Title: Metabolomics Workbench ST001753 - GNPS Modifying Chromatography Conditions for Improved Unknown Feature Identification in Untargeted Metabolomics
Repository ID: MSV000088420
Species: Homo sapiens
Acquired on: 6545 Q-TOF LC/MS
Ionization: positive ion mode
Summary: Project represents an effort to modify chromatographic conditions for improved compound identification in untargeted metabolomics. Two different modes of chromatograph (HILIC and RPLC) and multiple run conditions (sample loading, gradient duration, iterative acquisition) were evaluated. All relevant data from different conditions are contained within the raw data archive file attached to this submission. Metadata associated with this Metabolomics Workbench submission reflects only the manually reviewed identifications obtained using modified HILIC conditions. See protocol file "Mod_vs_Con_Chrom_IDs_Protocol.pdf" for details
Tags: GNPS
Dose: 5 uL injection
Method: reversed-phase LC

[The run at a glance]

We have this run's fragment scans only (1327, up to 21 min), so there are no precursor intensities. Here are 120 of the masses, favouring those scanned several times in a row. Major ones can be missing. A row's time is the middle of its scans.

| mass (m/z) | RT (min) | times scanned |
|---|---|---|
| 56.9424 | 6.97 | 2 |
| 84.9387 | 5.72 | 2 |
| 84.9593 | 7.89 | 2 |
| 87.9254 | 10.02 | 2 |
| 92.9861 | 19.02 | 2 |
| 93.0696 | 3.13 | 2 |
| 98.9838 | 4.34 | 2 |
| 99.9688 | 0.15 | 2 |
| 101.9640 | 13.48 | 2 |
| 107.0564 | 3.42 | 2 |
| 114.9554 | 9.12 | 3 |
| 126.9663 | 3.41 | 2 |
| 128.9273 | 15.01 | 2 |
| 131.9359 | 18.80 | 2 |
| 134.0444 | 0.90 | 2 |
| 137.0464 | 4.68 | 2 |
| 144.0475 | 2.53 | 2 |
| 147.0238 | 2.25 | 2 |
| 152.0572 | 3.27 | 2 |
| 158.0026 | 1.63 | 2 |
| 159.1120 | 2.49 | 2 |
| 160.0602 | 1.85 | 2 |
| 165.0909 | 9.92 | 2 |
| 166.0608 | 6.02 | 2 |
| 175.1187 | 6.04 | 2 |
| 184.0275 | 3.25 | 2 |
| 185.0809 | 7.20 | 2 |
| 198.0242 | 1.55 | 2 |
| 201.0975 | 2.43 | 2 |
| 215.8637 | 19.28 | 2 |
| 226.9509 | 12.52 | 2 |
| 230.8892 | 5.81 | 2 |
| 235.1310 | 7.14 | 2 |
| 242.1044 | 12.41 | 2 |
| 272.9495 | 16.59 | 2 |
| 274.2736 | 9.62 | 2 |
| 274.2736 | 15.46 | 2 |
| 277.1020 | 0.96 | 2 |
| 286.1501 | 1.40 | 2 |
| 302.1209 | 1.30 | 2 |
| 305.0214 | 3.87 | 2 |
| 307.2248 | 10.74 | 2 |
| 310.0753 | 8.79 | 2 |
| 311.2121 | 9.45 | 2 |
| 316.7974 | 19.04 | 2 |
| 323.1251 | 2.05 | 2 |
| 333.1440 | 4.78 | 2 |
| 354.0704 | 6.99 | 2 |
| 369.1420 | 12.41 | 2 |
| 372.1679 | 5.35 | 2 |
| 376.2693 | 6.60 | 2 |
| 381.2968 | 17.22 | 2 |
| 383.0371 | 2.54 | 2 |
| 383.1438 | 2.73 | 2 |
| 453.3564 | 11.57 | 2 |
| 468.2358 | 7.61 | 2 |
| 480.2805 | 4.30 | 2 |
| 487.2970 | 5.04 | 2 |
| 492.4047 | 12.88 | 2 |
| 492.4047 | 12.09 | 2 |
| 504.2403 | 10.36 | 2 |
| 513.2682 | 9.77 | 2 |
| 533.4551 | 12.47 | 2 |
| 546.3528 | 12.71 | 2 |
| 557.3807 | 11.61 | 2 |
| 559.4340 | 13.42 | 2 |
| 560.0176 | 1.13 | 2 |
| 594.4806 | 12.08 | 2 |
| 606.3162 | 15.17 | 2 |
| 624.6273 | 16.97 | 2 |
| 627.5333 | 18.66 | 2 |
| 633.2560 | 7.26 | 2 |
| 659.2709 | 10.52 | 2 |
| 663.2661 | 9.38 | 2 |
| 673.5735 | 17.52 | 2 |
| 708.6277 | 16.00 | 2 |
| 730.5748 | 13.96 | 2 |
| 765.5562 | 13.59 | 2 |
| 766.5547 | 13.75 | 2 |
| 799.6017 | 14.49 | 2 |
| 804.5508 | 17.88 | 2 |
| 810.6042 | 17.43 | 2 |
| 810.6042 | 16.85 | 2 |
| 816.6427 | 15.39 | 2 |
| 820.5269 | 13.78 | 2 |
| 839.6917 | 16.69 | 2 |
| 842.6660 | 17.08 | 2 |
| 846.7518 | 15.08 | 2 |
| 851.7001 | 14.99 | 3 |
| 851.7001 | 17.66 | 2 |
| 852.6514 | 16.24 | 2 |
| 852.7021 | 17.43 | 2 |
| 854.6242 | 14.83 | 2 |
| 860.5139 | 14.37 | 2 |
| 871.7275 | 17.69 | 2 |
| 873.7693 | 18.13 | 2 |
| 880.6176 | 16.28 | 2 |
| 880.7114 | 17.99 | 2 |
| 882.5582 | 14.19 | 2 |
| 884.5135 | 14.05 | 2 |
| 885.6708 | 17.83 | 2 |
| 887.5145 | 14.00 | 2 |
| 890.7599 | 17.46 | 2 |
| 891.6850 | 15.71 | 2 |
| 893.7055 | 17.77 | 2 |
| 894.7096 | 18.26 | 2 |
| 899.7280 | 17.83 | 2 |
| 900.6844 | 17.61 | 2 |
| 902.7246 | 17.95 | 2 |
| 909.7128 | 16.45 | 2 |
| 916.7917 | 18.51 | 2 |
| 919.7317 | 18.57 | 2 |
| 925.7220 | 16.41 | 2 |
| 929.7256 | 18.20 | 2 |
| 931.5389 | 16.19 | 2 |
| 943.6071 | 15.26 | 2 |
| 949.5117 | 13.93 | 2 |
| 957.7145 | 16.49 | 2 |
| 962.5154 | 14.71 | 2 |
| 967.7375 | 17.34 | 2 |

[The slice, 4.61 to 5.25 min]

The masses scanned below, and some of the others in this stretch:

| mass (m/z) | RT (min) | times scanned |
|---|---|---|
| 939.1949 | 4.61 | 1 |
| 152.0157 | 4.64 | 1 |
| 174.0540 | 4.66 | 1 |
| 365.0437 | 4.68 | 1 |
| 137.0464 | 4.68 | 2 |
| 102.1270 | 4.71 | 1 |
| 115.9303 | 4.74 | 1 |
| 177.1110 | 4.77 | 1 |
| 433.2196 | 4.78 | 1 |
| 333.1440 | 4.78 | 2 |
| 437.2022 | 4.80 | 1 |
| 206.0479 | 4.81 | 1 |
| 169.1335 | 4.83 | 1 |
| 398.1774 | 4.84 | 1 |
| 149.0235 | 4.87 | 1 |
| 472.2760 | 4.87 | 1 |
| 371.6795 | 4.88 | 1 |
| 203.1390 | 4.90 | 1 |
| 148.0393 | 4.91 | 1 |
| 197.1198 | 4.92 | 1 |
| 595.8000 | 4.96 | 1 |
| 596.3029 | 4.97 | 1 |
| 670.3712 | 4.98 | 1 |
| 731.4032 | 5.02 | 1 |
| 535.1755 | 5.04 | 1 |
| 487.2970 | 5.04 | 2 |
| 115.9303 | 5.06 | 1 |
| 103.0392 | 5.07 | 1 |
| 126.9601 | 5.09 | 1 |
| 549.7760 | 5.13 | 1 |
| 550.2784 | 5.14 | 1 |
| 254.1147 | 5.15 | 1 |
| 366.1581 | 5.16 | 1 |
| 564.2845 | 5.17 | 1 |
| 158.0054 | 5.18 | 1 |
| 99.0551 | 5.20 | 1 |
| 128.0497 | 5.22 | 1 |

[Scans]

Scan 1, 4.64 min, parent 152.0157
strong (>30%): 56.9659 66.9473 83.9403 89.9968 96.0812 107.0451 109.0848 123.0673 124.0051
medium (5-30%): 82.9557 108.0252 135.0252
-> Neutral losses: CO2 to 108.0252.

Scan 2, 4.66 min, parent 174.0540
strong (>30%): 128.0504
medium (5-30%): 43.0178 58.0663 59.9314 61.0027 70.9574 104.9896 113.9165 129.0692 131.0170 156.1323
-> Likely formula C10H7NO2 ([M+H]+, ion C10H8NO2+). Estimated probability 0.71.
Candidates for C10H7NO2 [M+H]+, with the chance of each:
- 2-quinolinecarboxylic acid, O=C(O)c1ccc2ccccc2n1 (44%)
- 1-Nitroso-2-naphthol, O=Nc1c(O)ccc2ccccc12 (5%)
- none of these (51%)
Peaks:
- 128.0504 C9H6N+ (loss of CH2O2)
- 43.0178 C2H3O+ (loss of C8H5NO)

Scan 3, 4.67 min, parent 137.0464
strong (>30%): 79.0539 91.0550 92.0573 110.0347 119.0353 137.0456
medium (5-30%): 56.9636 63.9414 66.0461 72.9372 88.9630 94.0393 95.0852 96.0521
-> Likely formula C5H4N4O ([M+H]+, ion C5H5N4O+). Some main peaks are unassigned, so the spectrum may be mixed.

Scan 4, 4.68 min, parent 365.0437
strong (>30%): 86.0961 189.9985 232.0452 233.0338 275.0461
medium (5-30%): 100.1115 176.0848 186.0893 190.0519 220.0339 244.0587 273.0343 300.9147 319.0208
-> By mass alone: 100.1115 C6H14N+, 86.0961 C5H12N+. Commonly read as 86.0961 (leucine or isoleucine immonium), though other structures fit.

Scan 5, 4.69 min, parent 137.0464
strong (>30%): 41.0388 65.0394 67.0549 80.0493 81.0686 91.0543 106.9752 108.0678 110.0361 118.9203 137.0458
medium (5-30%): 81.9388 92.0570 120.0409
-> Composition C5H5N4O+; not identified further. A better scan would help confirm this. Some main peaks are unassigned, so the spectrum may be mixed.

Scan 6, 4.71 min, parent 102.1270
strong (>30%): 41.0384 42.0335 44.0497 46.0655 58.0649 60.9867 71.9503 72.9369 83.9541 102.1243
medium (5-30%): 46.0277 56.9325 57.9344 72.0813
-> Ion formula probably C6H16N+. The call may need more than this one scan.

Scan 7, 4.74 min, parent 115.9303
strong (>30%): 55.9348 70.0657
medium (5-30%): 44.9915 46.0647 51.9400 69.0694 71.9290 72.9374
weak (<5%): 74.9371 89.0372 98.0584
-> Reads as inorganic or metal-containing ion. Estimated probability 0.80.

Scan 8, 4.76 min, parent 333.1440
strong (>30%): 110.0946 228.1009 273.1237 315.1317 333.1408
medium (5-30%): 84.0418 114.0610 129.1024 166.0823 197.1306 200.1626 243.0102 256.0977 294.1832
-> Neutral losses: H2O to 315.1317, C2H4O2 to 273.1237.

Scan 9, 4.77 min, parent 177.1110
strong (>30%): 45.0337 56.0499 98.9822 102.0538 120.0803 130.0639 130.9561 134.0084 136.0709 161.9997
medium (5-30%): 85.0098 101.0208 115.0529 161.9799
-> By mass alone: 120.0803 C8H10N+, 102.0538 C4H8NO2+, 56.0499 C3H6N+, 45.0337 C2H5O+. Commonly read as 120.0803 (phenylalanine immonium), though other structures fit.

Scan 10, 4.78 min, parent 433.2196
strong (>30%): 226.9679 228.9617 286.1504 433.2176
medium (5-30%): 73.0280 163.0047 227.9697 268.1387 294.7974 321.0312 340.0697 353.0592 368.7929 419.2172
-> By mass alone: 73.0280 C3H5O2+.

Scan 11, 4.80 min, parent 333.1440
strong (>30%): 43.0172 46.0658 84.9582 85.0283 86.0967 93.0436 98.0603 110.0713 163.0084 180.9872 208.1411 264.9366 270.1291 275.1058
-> By mass alone: 86.0967 C5H12N+, 85.0283 C4H5O2+, 46.0658 C2H8N+, 43.0172 C2H3O+. Commonly read as 86.0967 (leucine or isoleucine immonium), though other structures fit.

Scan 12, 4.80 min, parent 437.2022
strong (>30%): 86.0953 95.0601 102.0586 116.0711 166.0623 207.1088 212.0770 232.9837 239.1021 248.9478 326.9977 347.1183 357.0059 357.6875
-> By mass alone: 116.0711 C5H10NO2+, 95.0601 C5H7N2+, 86.0953 C5H12N+. Commonly read as 86.0953 (leucine or isoleucine immonium), though other structures fit.

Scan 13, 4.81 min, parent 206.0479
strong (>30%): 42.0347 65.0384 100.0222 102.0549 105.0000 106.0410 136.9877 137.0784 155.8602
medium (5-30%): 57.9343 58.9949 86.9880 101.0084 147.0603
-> Likely formula C7H11NO4S ([M+H]+, ion C7H12NO4S+). The call may need more than this one scan. Estimated probability 0.70.
Candidates for C7H11NO4S [M+H]+, with the chance of each:
- COC(=O)C1(C)NC(C(=O)O)CS1 (in silico) (9%)
- COC(=O)C1CSC(CC(=O)O)N1 (4%)
- none of these (87%)
Peaks:
- 106.0410 C7H6O+•
- 105.0000 C3H5O2S+ (loss of C4H7NO2)
- 102.0549 C4H8NO2+ (loss of C3H4O2S)
- 100.0222 C4H6NS+ (loss of C3H6O4)
- 65.0384 C5H5+ (loss of C2H7NO4S)
- 58.9949 C2H3S+ (loss of C5H9NO4)
- 42.0347 C2H4N+ (loss of C5H8O4S)

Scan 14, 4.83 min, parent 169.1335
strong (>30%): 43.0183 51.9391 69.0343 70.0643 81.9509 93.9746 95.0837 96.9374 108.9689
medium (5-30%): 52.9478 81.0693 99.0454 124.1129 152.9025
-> Ion formula probably C9H17N2O+. Some main peaks are unassigned, so the spectrum may be mixed.

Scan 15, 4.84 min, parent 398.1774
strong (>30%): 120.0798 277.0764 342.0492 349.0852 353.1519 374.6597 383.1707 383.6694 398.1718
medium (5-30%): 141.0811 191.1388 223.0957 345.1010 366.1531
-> Unassigned.

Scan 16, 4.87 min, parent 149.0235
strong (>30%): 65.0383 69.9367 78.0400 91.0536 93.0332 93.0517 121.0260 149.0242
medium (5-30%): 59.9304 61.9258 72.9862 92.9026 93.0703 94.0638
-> Composition C8H5O3+; not identified further. Some main peaks are unassigned, so the spectrum may be mixed.

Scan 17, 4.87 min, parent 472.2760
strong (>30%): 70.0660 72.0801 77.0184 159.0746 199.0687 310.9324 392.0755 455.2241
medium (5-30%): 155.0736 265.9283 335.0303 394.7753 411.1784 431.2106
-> By mass alone: 72.0801 C4H10N+, 70.0660 C4H8N+. Commonly read as 70.0660 (proline immonium), though other structures fit.

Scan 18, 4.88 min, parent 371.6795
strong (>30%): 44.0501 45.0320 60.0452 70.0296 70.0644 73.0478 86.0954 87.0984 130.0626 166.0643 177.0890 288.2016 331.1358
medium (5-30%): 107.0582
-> By mass alone: 86.0954 C5H12N+, 70.0644 C4H8N+, 70.0296 C3H4NO+, 60.0452 C2H6NO+, 44.0501 C2H6N+. Commonly read as 86.0954 (leucine or isoleucine immonium), 70.0644 (proline immonium), though other structures fit.

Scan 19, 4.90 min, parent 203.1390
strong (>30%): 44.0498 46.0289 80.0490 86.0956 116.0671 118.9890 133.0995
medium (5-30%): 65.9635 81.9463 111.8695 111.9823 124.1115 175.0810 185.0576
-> Ion formula probably C9H19N2O3+. Estimated probability 0.68.
Peaks:
- 124.1115 C8H14N+ (loss of CH5NO3)
- 86.0956 C5H12N+ (loss of C4H7NO3)
- 80.0490 C5H6N+
- 46.0289 CH4NO+ (loss of C8H15NO2)
- 44.0498 C2H6N+ (loss of C7H13NO3)

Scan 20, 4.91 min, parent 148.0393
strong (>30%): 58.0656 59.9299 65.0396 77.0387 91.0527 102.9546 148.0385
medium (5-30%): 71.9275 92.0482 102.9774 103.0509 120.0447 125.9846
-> Ion formula probably C8H6NO2+. Some main peaks are unassigned, so the spectrum may be mixed.

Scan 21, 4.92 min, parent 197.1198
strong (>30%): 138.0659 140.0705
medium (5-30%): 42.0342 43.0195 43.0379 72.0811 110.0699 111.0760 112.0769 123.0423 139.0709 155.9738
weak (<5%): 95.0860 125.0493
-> No annotation.

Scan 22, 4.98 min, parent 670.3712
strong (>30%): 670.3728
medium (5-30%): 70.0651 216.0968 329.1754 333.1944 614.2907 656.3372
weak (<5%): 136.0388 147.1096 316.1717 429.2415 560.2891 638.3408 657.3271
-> Neutral losses: CH4O to 638.3408. By mass alone: 70.0651 C4H8N+. Commonly read as 70.0651 (proline immonium), though other structures fit.

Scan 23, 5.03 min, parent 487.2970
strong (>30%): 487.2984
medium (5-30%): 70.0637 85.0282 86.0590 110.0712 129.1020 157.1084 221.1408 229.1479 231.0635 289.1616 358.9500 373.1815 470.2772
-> By mass alone: 86.0590 C4H8NO+, 85.0282 C4H5O2+.

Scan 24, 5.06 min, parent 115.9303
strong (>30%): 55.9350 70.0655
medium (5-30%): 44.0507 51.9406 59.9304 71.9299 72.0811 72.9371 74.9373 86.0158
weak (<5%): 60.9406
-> Reads as inorganic or metal-containing ion. Estimated probability 0.80.

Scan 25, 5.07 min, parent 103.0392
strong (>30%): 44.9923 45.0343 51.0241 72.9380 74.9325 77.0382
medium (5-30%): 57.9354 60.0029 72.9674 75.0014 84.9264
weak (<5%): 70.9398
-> By mass alone: 45.0343 C2H5O+.

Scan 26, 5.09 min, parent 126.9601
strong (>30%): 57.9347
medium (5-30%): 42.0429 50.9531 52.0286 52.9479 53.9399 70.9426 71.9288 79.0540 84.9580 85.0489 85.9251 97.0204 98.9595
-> Reads as inorganic or metal-containing ion. Estimated probability 0.80.

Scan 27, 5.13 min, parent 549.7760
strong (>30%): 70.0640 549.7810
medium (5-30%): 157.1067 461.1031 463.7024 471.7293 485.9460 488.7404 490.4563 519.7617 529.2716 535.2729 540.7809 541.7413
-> Neutral losses: CH2O to 519.7617, C6H6 to 471.7293. By mass alone: 70.0640 C4H8N+. Commonly read as 70.0640 (proline immonium), though other structures fit.

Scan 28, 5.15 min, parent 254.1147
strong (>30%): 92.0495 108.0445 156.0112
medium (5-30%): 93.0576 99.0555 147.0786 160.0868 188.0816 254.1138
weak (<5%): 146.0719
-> By mass alone: 99.0555 C4H7N2O+, 92.0495 C6H6N+.

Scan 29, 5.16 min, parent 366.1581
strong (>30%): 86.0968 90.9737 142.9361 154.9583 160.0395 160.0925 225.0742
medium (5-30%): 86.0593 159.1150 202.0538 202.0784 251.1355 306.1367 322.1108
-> Neutral losses: C2H4O2 to 306.1367. By mass alone: 86.0968 C5H12N+, 86.0593 C4H8NO+. Commonly read as 86.0968 (leucine or isoleucine immonium), though other structures fit.

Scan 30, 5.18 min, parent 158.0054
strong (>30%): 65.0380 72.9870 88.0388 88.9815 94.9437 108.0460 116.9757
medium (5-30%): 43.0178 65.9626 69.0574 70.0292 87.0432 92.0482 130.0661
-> No confident match or formula.

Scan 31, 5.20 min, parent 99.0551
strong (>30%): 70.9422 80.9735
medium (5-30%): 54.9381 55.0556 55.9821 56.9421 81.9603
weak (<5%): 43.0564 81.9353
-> Ion formula probably C4H7N2O+. Some main peaks are unassigned, so the spectrum may be mixed.

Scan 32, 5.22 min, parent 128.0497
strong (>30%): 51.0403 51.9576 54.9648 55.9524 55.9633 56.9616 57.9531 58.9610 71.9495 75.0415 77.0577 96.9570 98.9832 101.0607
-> No annotation.

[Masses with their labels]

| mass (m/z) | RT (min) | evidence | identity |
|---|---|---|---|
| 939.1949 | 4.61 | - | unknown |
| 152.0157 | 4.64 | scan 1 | unknown |
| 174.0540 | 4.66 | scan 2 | probably C10H7NO2 [M+H]+ |
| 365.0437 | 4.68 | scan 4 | unknown |
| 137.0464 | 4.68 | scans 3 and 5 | probably C5H4N4O [M+H]+ (the spectrum may be mixed) |
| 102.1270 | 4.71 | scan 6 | tentatively C6H16N+ |
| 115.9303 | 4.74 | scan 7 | probably an inorganic or metal-containing ion |
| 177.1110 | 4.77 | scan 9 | unknown |
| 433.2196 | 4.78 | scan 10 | unknown |
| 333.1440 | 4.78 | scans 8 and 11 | unknown |
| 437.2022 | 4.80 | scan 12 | unknown |
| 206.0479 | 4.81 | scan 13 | probably C7H11NO4S [M+H]+ |
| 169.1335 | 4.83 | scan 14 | tentatively C9H17N2O+ (the spectrum may be mixed) |
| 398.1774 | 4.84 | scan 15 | unknown |
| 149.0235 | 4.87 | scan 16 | probably C8H5O3+ (the spectrum may be mixed) |
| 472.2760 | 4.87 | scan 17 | unknown |
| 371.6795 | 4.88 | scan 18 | unknown |
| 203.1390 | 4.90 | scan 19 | tentatively C9H19N2O3+ |
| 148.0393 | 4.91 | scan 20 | tentatively C8H6NO2+ (the spectrum may be mixed) |
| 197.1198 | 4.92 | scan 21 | unknown |
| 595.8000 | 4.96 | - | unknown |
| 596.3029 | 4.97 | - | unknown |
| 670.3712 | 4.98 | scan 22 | unknown |
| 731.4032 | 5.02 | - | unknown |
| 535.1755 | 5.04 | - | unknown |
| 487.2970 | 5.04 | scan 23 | unknown |
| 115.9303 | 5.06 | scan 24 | probably an inorganic or metal-containing ion |
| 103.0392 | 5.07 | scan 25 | unknown |
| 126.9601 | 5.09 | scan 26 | probably an inorganic or metal-containing ion |
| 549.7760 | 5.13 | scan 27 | unknown |
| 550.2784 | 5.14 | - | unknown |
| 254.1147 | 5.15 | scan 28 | unknown |
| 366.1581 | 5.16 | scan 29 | unknown |
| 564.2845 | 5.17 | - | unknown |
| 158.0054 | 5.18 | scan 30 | unknown |
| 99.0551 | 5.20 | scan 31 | tentatively C4H7N2O+ (the spectrum may be mixed) |
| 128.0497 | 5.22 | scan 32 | unknown |